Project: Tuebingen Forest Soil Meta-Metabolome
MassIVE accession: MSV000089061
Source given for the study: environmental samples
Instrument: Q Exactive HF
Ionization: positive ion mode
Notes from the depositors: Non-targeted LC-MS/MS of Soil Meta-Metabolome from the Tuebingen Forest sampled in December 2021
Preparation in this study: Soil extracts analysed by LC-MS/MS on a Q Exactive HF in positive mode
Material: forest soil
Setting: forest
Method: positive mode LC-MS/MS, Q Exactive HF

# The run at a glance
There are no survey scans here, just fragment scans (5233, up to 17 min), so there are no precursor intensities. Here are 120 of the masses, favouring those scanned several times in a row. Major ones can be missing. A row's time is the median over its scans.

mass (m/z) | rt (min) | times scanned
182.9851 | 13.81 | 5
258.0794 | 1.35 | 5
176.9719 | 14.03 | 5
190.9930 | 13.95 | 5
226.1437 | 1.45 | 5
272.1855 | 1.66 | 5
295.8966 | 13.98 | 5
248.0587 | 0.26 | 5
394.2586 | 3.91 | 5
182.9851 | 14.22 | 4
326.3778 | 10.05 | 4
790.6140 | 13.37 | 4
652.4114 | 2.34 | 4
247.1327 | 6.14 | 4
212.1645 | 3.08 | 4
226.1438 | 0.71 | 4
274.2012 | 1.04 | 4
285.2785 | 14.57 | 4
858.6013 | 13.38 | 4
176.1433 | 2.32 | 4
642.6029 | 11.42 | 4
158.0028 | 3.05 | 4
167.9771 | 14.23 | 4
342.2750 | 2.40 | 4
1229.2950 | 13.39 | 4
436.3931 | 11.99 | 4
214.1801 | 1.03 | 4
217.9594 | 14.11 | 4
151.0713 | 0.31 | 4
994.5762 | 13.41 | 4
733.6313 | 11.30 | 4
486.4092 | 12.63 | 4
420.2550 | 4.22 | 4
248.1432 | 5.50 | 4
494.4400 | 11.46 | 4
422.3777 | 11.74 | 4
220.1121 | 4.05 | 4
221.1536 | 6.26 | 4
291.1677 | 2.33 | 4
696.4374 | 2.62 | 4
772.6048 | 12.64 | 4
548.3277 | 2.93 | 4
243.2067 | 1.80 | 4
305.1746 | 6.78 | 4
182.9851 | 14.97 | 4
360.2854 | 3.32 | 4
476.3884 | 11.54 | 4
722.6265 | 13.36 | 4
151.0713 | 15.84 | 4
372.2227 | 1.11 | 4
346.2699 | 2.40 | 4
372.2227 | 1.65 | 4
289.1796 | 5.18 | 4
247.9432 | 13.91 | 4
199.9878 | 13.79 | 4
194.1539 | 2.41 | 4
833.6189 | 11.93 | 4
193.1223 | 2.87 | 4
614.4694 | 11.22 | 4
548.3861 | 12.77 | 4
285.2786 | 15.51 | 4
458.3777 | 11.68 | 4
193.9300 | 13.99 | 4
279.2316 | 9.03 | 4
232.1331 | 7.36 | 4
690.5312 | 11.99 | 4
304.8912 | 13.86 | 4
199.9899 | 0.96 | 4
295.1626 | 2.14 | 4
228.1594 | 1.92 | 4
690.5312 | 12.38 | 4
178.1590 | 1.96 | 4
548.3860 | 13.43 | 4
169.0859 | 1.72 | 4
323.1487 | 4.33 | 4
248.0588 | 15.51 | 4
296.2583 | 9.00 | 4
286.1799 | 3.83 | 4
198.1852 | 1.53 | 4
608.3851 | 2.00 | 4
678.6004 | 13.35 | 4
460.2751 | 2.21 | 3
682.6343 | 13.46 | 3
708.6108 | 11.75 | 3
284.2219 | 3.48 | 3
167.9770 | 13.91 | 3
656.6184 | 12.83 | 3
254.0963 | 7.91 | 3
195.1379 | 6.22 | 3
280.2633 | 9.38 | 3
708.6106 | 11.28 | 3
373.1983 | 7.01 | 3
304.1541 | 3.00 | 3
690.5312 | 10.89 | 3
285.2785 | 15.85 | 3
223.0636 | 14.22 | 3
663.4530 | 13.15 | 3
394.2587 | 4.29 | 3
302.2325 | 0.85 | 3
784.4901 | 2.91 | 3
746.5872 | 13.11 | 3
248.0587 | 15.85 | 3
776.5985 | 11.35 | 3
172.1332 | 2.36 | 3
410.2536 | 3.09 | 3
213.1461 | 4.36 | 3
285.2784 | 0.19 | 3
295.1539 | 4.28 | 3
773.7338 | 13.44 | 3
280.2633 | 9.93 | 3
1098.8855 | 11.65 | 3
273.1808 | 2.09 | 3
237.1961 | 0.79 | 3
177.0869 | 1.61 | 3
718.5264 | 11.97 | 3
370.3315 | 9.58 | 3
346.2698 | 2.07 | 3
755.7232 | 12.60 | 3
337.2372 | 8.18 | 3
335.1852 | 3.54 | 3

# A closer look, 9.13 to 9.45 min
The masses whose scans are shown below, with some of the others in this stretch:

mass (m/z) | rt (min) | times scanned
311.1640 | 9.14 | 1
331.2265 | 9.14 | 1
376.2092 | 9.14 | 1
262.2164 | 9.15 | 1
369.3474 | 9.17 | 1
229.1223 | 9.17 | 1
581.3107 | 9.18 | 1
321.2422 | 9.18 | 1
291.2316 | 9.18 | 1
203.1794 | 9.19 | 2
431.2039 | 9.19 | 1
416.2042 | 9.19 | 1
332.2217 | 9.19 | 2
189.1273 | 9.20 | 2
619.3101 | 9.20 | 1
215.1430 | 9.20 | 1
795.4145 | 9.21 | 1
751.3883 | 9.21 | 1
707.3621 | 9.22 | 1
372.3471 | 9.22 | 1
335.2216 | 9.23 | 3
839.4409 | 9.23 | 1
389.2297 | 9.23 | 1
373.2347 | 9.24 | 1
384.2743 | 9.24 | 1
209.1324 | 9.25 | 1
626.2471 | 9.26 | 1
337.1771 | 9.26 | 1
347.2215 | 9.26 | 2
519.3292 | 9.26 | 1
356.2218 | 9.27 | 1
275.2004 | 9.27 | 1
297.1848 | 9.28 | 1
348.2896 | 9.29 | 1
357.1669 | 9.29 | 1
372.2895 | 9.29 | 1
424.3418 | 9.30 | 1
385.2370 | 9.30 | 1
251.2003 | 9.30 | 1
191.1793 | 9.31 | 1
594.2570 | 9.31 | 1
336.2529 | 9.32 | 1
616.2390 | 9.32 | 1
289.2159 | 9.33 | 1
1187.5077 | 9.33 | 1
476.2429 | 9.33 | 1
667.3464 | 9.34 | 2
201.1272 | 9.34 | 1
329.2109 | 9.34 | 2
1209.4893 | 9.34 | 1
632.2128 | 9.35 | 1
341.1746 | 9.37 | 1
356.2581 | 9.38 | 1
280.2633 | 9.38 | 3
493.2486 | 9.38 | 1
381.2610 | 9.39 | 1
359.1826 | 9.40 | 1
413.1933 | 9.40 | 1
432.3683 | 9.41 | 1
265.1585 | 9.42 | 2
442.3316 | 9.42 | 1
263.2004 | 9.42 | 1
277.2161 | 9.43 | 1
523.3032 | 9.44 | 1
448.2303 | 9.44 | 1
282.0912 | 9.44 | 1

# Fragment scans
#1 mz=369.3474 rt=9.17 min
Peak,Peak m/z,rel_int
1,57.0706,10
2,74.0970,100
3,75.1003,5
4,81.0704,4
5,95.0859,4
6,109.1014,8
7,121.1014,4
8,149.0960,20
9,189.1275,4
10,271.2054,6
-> The ion is C22H45N2O2+.
Peak assignments: m/z 189.1275 C13H17O+ | m/z 149.0960 C10H13O+ | m/z 109.1014 C8H13+ | m/z 95.0859 C7H11+ | m/z 81.0704 C6H9+ | m/z 74.0970 C4H12N+ | m/z 57.0706 C4H9+

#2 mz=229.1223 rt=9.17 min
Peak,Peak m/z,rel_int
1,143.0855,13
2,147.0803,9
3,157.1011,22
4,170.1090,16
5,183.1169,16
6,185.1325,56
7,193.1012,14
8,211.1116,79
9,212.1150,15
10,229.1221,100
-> The ion is C15H17O2+.
Peak assignments: m/z 229.1221 C15H17O2+ precursor | m/z 211.1116 C15H15O+ (H2O lost) | m/z 193.1012 C15H13+ (2 H2O lost) | m/z 185.1325 C14H17+ (CO2 lost) | m/z 183.1169 C14H15+ (CH2O2 lost) | m/z 170.1090 C13H14+• | m/z 157.1011 C12H13+ (C3H4O2 lost) | m/z 147.0803 C10H11O+ (C5H6O lost) | m/z 143.0855 C11H11+ (C4H6O2 lost)

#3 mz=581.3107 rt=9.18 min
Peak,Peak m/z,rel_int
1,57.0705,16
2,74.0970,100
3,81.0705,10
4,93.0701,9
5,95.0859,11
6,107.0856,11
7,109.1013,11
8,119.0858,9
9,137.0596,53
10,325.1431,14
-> Ion formula probably C34H45O8+.
Peak assignments: m/z 325.1431 C20H21O4+ | m/z 137.0596 C8H9O2+ | m/z 119.0858 C9H11+ | m/z 109.1013 C8H13+ | m/z 107.0856 C8H11+ | m/z 95.0859 C7H11+ | m/z 93.0701 C7H9+ | m/z 81.0705 C6H9+ | m/z 57.0705 C4H9+

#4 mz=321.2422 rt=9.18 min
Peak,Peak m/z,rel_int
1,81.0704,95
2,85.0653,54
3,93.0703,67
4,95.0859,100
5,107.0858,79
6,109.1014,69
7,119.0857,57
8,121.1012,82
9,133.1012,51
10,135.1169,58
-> The ion is C20H33O3+.
Peak assignments: m/z 135.1169 C10H15+ | m/z 119.0857 C9H11+ | m/z 109.1014 C8H13+ | m/z 107.0858 C8H11+ | m/z 95.0859 C7H11+ | m/z 93.0703 C7H9+ | m/z 85.0653 C5H9O+ | m/z 81.0704 C6H9+

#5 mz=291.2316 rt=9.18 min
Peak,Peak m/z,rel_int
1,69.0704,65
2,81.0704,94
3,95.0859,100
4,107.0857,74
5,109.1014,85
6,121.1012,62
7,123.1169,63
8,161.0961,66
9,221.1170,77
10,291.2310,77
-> The ion is C19H31O2+.
Peak assignments: m/z 291.2310 C19H31O2+ precursor | m/z 161.0961 C11H13O+ | m/z 123.1169 C9H15+ | m/z 109.1014 C8H13+ | m/z 107.0857 C8H11+ | m/z 95.0859 C7H11+ | m/z 81.0704 C6H9+ | m/z 69.0704 C5H9+

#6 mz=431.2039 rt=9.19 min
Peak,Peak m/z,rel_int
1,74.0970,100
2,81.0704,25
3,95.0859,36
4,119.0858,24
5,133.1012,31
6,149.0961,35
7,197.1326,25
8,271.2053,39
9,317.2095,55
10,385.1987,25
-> Likely formula C22H32O7 ([M+Na]+, ion C22H32NaO7+). A better scan would help confirm this.
Peak assignments: m/z 385.1987 C21H30NaO5+ (CH2O2 lost) | m/z 317.2095 C18H30NaO3+ | m/z 271.2053 C19H27O+ | m/z 197.1326 C15H17+ | m/z 149.0961 C10H13O+ | m/z 119.0858 C9H11+ | m/z 95.0859 C7H11+ | m/z 81.0704 C6H9+

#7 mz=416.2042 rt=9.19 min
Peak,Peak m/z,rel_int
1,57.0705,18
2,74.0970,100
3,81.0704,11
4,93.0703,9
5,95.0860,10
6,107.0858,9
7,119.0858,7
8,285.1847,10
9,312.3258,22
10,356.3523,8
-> Small ions: 119.0858 C9H11+, 107.0858 C8H11+, 95.0860 C7H11+, 93.0703 C7H9+, 81.0704 C6H9+, 74.0970 C4H12N+. Candidate ion formulas, none certain: C27H30NOS+, score 0.21. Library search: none.

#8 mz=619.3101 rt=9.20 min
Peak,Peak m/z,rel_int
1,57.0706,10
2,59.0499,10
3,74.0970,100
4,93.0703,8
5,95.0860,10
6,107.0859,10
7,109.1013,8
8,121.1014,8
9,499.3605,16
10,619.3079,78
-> Small ions: 109.1013 C8H13+, 107.0859 C8H11+, 95.0860 C7H11+, 93.0703 C7H9+. No formula scored well. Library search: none.

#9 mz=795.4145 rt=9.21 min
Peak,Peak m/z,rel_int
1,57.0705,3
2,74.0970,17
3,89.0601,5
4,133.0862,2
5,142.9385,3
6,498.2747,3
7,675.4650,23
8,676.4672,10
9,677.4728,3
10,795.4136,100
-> Small ions: 89.0601 C4H9O2+, 74.0970 C4H12N+. No formula scored well. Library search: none.

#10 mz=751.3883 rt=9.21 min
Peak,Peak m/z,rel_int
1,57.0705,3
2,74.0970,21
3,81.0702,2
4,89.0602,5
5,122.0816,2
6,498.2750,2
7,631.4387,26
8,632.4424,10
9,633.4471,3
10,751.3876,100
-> Small ions: 122.0816 C4H12NO3+, 89.0602 C4H9O2+, 81.0702 C6H9+. No formula scored well. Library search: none.

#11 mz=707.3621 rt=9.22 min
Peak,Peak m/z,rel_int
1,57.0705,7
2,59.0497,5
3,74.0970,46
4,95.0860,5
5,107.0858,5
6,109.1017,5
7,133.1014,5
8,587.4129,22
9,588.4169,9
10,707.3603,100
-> Small ions: 109.1017 C8H13+, 107.0858 C8H11+, 95.0860 C7H11+, 74.0970 C4H12N+, 59.0497 C3H7O+. No formula scored well. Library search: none.

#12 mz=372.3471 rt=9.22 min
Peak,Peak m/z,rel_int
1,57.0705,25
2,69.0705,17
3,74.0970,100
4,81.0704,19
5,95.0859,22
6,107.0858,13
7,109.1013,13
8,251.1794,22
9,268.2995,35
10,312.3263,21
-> The ion is C22H46NO3+.
Peak assignments: m/z 312.3263 C20H42NO+ (C2H4O2 lost) | m/z 268.2995 C18H38N+ | m/z 109.1013 C8H13+ | m/z 107.0858 C8H11+ | m/z 95.0859 C7H11+ | m/z 81.0704 C6H9+ | m/z 74.0970 C4H12N+ | m/z 69.0705 C5H9+ | m/z 57.0705 C4H9+

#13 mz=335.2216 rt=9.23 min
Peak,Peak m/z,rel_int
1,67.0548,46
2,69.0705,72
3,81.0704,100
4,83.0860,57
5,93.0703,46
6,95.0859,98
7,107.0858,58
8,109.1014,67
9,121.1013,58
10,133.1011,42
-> Likely formula C20H30O4 ([M+H]+, ion C20H31O4+). A better scan would help confirm this.
Peak assignments: m/z 109.1014 C8H13+ | m/z 107.0858 C8H11+ | m/z 95.0859 C7H11+ | m/z 93.0703 C7H9+ | m/z 83.0860 C6H11+ | m/z 81.0704 C6H9+ | m/z 69.0705 C5H9+ | m/z 67.0548 C5H7+

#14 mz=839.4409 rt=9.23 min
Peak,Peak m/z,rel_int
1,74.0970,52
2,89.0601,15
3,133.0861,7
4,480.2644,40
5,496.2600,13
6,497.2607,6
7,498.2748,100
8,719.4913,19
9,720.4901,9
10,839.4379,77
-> Small ions: 89.0601 C4H9O2+, 74.0970 C4H12N+. No formula scored well. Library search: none.

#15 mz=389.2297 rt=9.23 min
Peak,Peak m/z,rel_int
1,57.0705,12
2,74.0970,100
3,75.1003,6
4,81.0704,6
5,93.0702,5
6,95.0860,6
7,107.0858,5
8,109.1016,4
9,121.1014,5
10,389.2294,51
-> The ion is C21H34NaO5+. This ion alone may not settle the call. Some main peaks are unassigned, so the spectrum may be mixed.

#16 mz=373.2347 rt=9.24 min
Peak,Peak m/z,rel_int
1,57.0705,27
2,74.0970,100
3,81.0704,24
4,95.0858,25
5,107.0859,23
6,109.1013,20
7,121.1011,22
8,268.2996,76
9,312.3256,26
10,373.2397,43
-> Ion formula probably C21H34NaO4+.
Peak assignments: m/z 373.2397 C21H34NaO4+ precursor | m/z 109.1013 C8H13+ | m/z 107.0859 C8H11+ | m/z 95.0858 C7H11+ | m/z 81.0704 C6H9+ | m/z 57.0705 C4H9+

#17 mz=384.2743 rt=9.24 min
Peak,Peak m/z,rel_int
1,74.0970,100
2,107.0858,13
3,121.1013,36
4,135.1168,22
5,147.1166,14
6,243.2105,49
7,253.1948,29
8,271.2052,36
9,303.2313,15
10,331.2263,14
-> The ion is C21H38NO5+. Class: Prenol lipids.
Peak assignments: m/z 331.2263 C21H31O3+ (2 H2O + NH3 lost) | m/z 271.2052 C19H27O+ | m/z 253.1948 C19H25+ | m/z 243.2105 C18H27+ | m/z 135.1168 C10H15+ | m/z 107.0858 C8H11+

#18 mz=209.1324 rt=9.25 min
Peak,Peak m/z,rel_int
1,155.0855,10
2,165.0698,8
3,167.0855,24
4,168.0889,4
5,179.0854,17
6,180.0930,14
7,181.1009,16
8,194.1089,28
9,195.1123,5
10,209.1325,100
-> The ion is C16H17+.
Peak assignments: m/z 209.1325 C16H17+ precursor | m/z 194.1089 C15H14+• | m/z 181.1009 C14H13+ (C2H4 lost) | m/z 180.0930 C14H12+• | m/z 179.0854 C14H11+ (C2H6 lost) | m/z 167.0855 C13H11+ (C3H6 lost) | m/z 165.0698 C13H9+ (C3H8 lost) | m/z 155.0855 C12H11+ (C4H6 lost)

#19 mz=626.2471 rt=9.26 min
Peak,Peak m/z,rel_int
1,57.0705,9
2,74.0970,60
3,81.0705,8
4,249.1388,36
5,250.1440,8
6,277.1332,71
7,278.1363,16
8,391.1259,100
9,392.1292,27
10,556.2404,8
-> Candidate ion formulas, none certain: C33H37N3NaO8+, score 0.62. If right, neutral C33H37N3O8, [M+Na]+. Under C33H37N3NaO8+: assigned ions: 391.1259 C20H20N2NaO5+, 277.1332 C18H17N2O+, 249.1388 C17H17N2+, 81.0705 C6H9+, 74.0970 C4H12N+, 57.0705 C4H9+. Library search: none.

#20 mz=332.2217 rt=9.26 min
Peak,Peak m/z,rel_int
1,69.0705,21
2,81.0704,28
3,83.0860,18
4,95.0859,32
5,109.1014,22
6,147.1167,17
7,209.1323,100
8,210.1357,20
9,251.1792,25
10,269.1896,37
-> Likely formula C20H26O3 ([M+NH4]+, ion C20H30NO3+).
Peak assignments: m/z 269.1896 C19H25O+ (CH5NO2 lost) | m/z 251.1792 C19H23+ | m/z 109.1014 C8H13+ | m/z 95.0859 C7H11+ | m/z 83.0860 C6H11+ | m/z 81.0704 C6H9+ | m/z 69.0705 C5H9+
Chance of each structure for C20H26O3 [M+NH4]+: 0.19 CC(C)c1ccc2c(c1)C(=O)CC1C(C)(C(=O)O)CCCC21C | 0.05 CC(C)c1ccc2c(c1)C(O)C1OC(=O)C3(C)CCCC2(C)C13 (in silico) | 0.76 none of these

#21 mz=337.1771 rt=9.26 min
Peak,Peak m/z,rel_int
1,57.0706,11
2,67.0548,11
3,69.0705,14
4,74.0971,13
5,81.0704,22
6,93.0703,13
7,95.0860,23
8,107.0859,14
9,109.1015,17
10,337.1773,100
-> Comes out with scan 20, and together they fit one molecule, C20H26O3, as [M+NH4]+ there and [M+Na]+ here. That would make the ion C20H26NaO3+.
Peak assignments: m/z 337.1773 C20H26NaO3+ precursor | m/z 109.1015 C8H13+ | m/z 107.0859 C8H11+ | m/z 95.0860 C7H11+ | m/z 93.0703 C7H9+ | m/z 81.0704 C6H9+ | m/z 69.0705 C5H9+ | m/z 67.0548 C5H7+ | m/z 57.0706 C4H9+

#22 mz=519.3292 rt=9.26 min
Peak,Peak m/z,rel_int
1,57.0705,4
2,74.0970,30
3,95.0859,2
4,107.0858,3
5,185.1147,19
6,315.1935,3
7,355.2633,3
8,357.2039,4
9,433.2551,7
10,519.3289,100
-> Small ions: 107.0858 C8H11+, 95.0859 C7H11+, 74.0970 C4H12N+. No formula scored well. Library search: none.

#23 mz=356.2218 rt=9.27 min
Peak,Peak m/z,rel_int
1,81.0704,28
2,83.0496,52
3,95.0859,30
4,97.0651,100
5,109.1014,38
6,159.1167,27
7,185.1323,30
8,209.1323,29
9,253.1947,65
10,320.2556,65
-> Ion formula probably C22H30NO3+.
Peak assignments: m/z 253.1947 C19H25+ | m/z 209.1323 C16H17+ | m/z 185.1323 C14H17+ | m/z 109.1014 C8H13+ | m/z 97.0651 C6H9O+ | m/z 95.0859 C7H11+ | m/z 83.0496 C5H7O+ | m/z 81.0704 C6H9+

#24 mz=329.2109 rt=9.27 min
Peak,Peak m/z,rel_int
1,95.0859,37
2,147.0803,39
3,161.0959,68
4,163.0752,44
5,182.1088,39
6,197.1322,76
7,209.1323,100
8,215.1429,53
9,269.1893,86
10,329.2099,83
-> The ion is C21H29O3+.
Peak assignments: m/z 329.2099 C21H29O3+ precursor | m/z 215.1429 C15H19O+ | m/z 209.1323 C16H17+ | m/z 197.1322 C15H17+ | m/z 182.1088 C14H14+• | m/z 163.0752 C10H11O2+ | m/z 161.0959 C11H13O+ | m/z 147.0803 C10H11O+ | m/z 95.0859 C7H11+

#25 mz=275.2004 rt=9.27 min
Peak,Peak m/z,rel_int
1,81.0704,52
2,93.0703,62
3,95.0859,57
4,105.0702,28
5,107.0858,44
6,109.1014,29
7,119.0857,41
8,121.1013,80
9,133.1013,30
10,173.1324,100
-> The ion is C18H27O2+.
Peak assignments: m/z 173.1324 C13H17+ | m/z 119.0857 C9H11+ | m/z 109.1014 C8H13+ | m/z 107.0858 C8H11+ | m/z 105.0702 C8H9+ | m/z 95.0859 C7H11+ | m/z 93.0703 C7H9+ | m/z 81.0704 C6H9+

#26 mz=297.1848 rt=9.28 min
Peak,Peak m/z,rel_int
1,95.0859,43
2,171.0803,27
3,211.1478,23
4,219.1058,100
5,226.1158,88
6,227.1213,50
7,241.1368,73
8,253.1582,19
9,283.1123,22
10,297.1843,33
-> Ion formula probably C20H25O2+. Some main peaks are unassigned, so the spectrum may be mixed.

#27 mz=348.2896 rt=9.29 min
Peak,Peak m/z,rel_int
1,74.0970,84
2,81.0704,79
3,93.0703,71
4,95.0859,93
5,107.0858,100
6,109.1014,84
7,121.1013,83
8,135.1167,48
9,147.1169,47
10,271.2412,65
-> The ion is C22H38NO2+.
Peak assignments: m/z 135.1167 C10H15+ | m/z 109.1014 C8H13+ | m/z 107.0858 C8H11+ | m/z 95.0859 C7H11+ | m/z 93.0703 C7H9+ | m/z 81.0704 C6H9+ | m/z 74.0970 C4H12N+

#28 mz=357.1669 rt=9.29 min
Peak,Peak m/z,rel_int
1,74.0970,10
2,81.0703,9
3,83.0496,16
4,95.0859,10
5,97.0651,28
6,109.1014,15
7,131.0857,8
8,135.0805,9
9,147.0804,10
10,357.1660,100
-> Ion formula probably C19H26NaO5+.
Peak assignments: m/z 357.1660 C19H26NaO5+ precursor | m/z 147.0804 C10H11O+ | m/z 135.0805 C9H11O+ | m/z 109.1014 C8H13+ | m/z 97.0651 C6H9O+ | m/z 95.0859 C7H11+ | m/z 83.0496 C5H7O+ | m/z 81.0703 C6H9+

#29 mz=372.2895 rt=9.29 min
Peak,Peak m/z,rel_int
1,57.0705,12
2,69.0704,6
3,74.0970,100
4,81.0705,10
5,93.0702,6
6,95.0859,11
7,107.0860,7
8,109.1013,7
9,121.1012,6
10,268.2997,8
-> The ion is C24H38NO2+.
Peak assignments: m/z 109.1013 C8H13+ | m/z 107.0860 C8H11+ | m/z 95.0859 C7H11+ | m/z 93.0702 C7H9+ | m/z 81.0705 C6H9+ | m/z 74.0970 C4H12N+ | m/z 69.0704 C5H9+ | m/z 57.0705 C4H9+

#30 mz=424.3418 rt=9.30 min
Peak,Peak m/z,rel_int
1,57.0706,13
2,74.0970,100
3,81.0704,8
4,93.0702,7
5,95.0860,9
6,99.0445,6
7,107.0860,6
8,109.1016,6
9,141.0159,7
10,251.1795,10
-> The ion is C25H46NO4+.
Peak assignments: m/z 109.1016 C8H13+ | m/z 107.0860 C8H11+ | m/z 99.0445 C5H7O2+ | m/z 95.0860 C7H11+ | m/z 93.0702 C7H9+ | m/z 81.0704 C6H9+ | m/z 57.0706 C4H9+

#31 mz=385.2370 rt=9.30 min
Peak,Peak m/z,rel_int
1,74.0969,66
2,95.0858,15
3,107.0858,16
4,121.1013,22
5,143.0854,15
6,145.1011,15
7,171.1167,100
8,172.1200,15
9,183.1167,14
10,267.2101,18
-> The ion is C24H33O4+. Class: Prenol lipids.
Peak assignments: m/z 183.1167 C14H15+ | m/z 171.1167 C13H15+ | m/z 143.0854 C11H11+ | m/z 107.0858 C8H11+ | m/z 95.0858 C7H11+

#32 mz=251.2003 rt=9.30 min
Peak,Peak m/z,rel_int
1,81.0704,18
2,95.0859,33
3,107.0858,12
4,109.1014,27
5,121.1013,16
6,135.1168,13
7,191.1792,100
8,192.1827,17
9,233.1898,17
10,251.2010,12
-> Likely formula C16H26O2 ([M+H]+, ion C16H27O2+).
Peak assignments: m/z 251.2010 C16H27O2+ precursor | m/z 233.1898 C16H25O+ (H2O lost) | m/z 191.1792 C14H23+ (C2H4O2 lost) | m/z 135.1168 C10H15+ | m/z 109.1014 C8H13+ | m/z 107.0858 C8H11+ | m/z 95.0859 C7H11+ | m/z 81.0704 C6H9+
Chance of each structure for C16H26O2 [M+H]+: 0.12 Sclareolide, CC1(C)CCCC2(C)C1CCC1(C)OC(=O)CC12 | 0.07 CC1CCC2C(C)(C)CCCC23OC(=O)CC13C | 0.05 CC1CCC2C(C)(C)CCCC23CC(=O)OC13C | 0.04 CC1CC2C(C)(C)CCCC2(C)C2CC(=O)OC12 | 0.72 none of these

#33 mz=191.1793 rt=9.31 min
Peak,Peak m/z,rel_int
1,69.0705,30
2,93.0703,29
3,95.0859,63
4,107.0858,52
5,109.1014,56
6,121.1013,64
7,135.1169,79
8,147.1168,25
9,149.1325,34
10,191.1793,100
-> The ion is C14H23+.
Peak assignments: m/z 191.1793 C14H23+ precursor | m/z 149.1325 C11H17+ (C3H6 lost) | m/z 135.1169 C10H15+ (C4H8 lost) | m/z 109.1014 C8H13+ (C6H10 lost) | m/z 107.0858 C8H11+ (C6H12 lost) | m/z 95.0859 C7H11+ (C7H12 lost) | m/z 93.0703 C7H9+ (C7H14 lost) | m/z 69.0705 C5H9+

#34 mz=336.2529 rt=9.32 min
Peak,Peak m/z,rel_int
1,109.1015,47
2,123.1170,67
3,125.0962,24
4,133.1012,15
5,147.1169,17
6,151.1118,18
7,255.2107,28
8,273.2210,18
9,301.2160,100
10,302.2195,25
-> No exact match. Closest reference: 6-acetyloxy-7-ethenyl-1,4a,7-trimethyl-3,4,4b,5,6,8,10,10a-octahydro-2H-phenanthrene-1-carboxylic acid, C=CC1(C)CC2=CCC3C(C)(C(=O)O)CCCC3(C)C2CC1OC(C)=O ([M+NH4]+ 378.2639), shifted by -42.0106 (-C2H2O). (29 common, 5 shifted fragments) So [M+NH4]+ of C20H30O3. The formula is firmer than the structure.
Peak assignments: m/z 301.2160 C20H29O2+ (H2O + NH3 lost) | m/z 255.2107 C19H27+ | m/z 151.1118 C10H15O+ | m/z 125.0962 C8H13O+ | m/z 123.1170 C9H15+ | m/z 109.1015 C8H13+

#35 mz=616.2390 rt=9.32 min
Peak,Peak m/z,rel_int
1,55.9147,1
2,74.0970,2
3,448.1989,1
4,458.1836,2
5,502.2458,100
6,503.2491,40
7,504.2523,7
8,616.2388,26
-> Candidate ion formulas, none certain: C32H42NO7S2+, score 0.33. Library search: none.

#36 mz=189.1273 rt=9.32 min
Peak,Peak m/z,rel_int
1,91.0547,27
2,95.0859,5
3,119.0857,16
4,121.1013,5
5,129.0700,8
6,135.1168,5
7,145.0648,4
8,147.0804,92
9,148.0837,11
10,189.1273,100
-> The ion is C13H17O+.
Peak assignments: m/z 189.1273 C13H17O+ precursor | m/z 147.0804 C10H11O+ (C3H6 lost) | m/z 145.0648 C10H9O+ (C3H8 lost) | m/z 135.1168 C10H15+ (C3H2O lost) | m/z 129.0700 C10H9+ (C3H8O lost) | m/z 119.0857 C9H11+ (C4H6O lost) | m/z 95.0859 C7H11+ (C6H6O lost) | m/z 91.0547 C7H7+ (C6H10O lost)

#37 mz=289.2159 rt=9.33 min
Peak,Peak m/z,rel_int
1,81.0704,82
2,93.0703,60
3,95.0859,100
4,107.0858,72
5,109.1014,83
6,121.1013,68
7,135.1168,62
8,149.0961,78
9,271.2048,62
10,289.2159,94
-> The ion is C19H29O2+.
Peak assignments: m/z 289.2159 C19H29O2+ precursor | m/z 149.0961 C10H13O+ | m/z 135.1168 C10H15+ | m/z 109.1014 C8H13+ | m/z 107.0858 C8H11+ | m/z 95.0859 C7H11+ | m/z 93.0703 C7H9+ | m/z 81.0704 C6H9+

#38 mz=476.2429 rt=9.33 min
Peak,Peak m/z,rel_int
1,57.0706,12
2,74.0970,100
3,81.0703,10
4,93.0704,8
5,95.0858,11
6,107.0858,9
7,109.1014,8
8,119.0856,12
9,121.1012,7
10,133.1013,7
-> Formula only (level 4): ion C29H34NO5+; adduct uncertain.
Peak assignments: m/z 119.0856 C9H11+ | m/z 109.1014 C8H13+ | m/z 107.0858 C8H11+ | m/z 95.0858 C7H11+ | m/z 93.0704 C7H9+ | m/z 81.0703 C6H9+ | m/z 74.0970 C4H12N+ | m/z 57.0706 C4H9+

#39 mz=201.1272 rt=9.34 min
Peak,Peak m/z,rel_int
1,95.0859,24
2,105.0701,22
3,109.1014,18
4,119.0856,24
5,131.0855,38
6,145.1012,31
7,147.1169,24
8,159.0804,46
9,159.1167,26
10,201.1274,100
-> The ion is C14H17O+.
Peak assignments: m/z 201.1274 C14H17O+ precursor | m/z 159.0804 C11H11O+ (C3H6 lost) | m/z 119.0856 C9H11+ (C5H6O lost) | m/z 109.1014 C8H13+ (C6H4O lost) | m/z 105.0701 C8H9+ (C6H8O lost) | m/z 95.0859 C7H11+

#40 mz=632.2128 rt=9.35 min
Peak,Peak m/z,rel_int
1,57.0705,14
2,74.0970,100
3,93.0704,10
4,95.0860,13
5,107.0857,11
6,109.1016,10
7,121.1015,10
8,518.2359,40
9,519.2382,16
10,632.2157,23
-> Small ions: 109.1016 C8H13+, 107.0857 C8H11+, 95.0860 C7H11+, 93.0704 C7H9+, 74.0970 C4H12N+. No formula scored well. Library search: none.

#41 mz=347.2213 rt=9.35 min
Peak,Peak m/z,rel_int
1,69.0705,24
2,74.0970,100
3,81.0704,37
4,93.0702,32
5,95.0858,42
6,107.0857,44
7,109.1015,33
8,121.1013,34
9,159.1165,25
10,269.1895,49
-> Likely formula C21H30O4 ([M+H]+, ion C21H31O4+).
Peak assignments: m/z 269.1895 C19H25O+ (C2H6O3 lost) | m/z 109.1015 C8H13+ | m/z 107.0857 C8H11+ | m/z 95.0858 C7H11+ | m/z 93.0702 C7H9+ | m/z 81.0704 C6H9+ | m/z 69.0705 C5H9+

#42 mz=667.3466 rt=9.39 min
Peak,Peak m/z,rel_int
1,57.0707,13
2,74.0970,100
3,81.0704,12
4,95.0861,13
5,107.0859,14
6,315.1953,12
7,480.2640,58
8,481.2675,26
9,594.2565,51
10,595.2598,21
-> Small ions: 107.0859 C8H11+, 95.0861 C7H11+, 81.0704 C6H9+, 74.0970 C4H12N+. No formula scored well. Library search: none.

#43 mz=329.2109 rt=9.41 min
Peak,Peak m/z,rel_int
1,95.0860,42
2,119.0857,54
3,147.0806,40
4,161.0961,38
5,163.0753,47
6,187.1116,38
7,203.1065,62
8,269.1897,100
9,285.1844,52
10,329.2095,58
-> Losses from the precursor: C2H4O2 to 269.1897. Candidate ion formulas, none certain: C21H29O3+, score 0.90. Under C21H29O3+: peaks explained: 285.1844 C19H25O2+, 269.1897 C19H25O+, 203.1065 C13H15O2+, 187.1116 C13H15O+, 163.0753 C10H11O2+, 161.0961 C11H13O+, 147.0806 C10H11O+, 119.0857 C9H11+, 95.0860 C7H11+. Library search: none. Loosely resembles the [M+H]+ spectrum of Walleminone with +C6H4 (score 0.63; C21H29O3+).

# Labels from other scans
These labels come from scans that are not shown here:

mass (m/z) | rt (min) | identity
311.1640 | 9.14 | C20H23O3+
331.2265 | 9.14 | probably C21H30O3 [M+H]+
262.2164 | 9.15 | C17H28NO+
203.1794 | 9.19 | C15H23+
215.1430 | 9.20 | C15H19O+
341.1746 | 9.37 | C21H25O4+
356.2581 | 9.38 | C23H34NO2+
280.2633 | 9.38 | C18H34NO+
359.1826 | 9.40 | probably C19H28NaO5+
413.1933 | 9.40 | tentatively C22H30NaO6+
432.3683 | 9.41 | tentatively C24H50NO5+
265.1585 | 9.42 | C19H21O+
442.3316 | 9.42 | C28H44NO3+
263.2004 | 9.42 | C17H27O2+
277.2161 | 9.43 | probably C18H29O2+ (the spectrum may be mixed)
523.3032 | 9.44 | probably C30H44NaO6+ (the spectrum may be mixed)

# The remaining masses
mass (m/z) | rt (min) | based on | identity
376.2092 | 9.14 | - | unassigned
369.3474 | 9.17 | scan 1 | C22H45N2O2+
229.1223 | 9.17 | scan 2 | C15H17O2+
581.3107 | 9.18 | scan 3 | tentatively C34H45O8+
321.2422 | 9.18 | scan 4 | C20H33O3+
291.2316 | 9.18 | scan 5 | C19H31O2+
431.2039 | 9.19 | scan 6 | probably C22H32O7 [M+Na]+
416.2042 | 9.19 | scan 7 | unassigned
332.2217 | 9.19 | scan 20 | probably C20H26O3 [M+NH4]+
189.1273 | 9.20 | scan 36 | C13H17O+
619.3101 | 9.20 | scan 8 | unassigned
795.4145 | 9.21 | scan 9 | unassigned
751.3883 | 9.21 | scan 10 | unassigned
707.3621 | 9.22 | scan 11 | unassigned
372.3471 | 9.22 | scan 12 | C22H46NO3+
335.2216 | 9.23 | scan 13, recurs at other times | probably C20H30O4 [M+H]+ (perhaps background, or a peak's tail)
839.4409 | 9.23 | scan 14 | unassigned
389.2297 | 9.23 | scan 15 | probably C21H34NaO5+ (the spectrum may be mixed)
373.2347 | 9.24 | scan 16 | tentatively C21H34NaO4+
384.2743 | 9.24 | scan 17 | C21H38NO5+
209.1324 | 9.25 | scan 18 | C16H17+
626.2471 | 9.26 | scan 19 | unassigned
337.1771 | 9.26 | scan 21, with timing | probably [M+Na]+ of the molecule that gives 332.2217 (C20H26O3)
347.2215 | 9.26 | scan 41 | probably C21H30O4 [M+H]+
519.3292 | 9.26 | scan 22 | unassigned
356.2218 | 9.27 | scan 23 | tentatively C22H30NO3+
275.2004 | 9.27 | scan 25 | C18H27O2+
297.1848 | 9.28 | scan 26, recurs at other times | tentatively C20H25O2+ (the spectrum may be mixed) (perhaps background, or a peak's tail)
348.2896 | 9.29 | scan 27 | C22H38NO2+
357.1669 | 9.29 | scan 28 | tentatively C19H26NaO5+
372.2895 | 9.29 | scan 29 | C24H38NO2+
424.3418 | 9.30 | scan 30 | C25H46NO4+
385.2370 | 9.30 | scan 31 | C24H33O4+
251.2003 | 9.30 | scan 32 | probably C16H26O2 [M+H]+
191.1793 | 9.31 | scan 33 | C14H23+
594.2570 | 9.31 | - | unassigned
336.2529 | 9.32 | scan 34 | probably C20H30O3 [M+NH4]+
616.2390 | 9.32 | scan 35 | unassigned
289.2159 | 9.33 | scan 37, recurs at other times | C19H29O2+ (perhaps background, or a peak's tail)
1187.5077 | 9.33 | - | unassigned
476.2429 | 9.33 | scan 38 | C29H34NO5+
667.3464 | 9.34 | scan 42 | unassigned
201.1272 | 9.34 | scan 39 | C14H17O+
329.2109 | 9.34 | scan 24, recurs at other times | C21H29O3+ (perhaps background, or a peak's tail)
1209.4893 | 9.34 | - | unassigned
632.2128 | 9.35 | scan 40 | unassigned
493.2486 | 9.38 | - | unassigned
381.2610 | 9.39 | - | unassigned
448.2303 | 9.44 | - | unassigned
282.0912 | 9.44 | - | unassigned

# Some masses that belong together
- At 9.19 min, 2 masses probably come from one molecule, C20H26O3: 332.2217 [M+NH4]+ and 337.1771 [M+Na]+.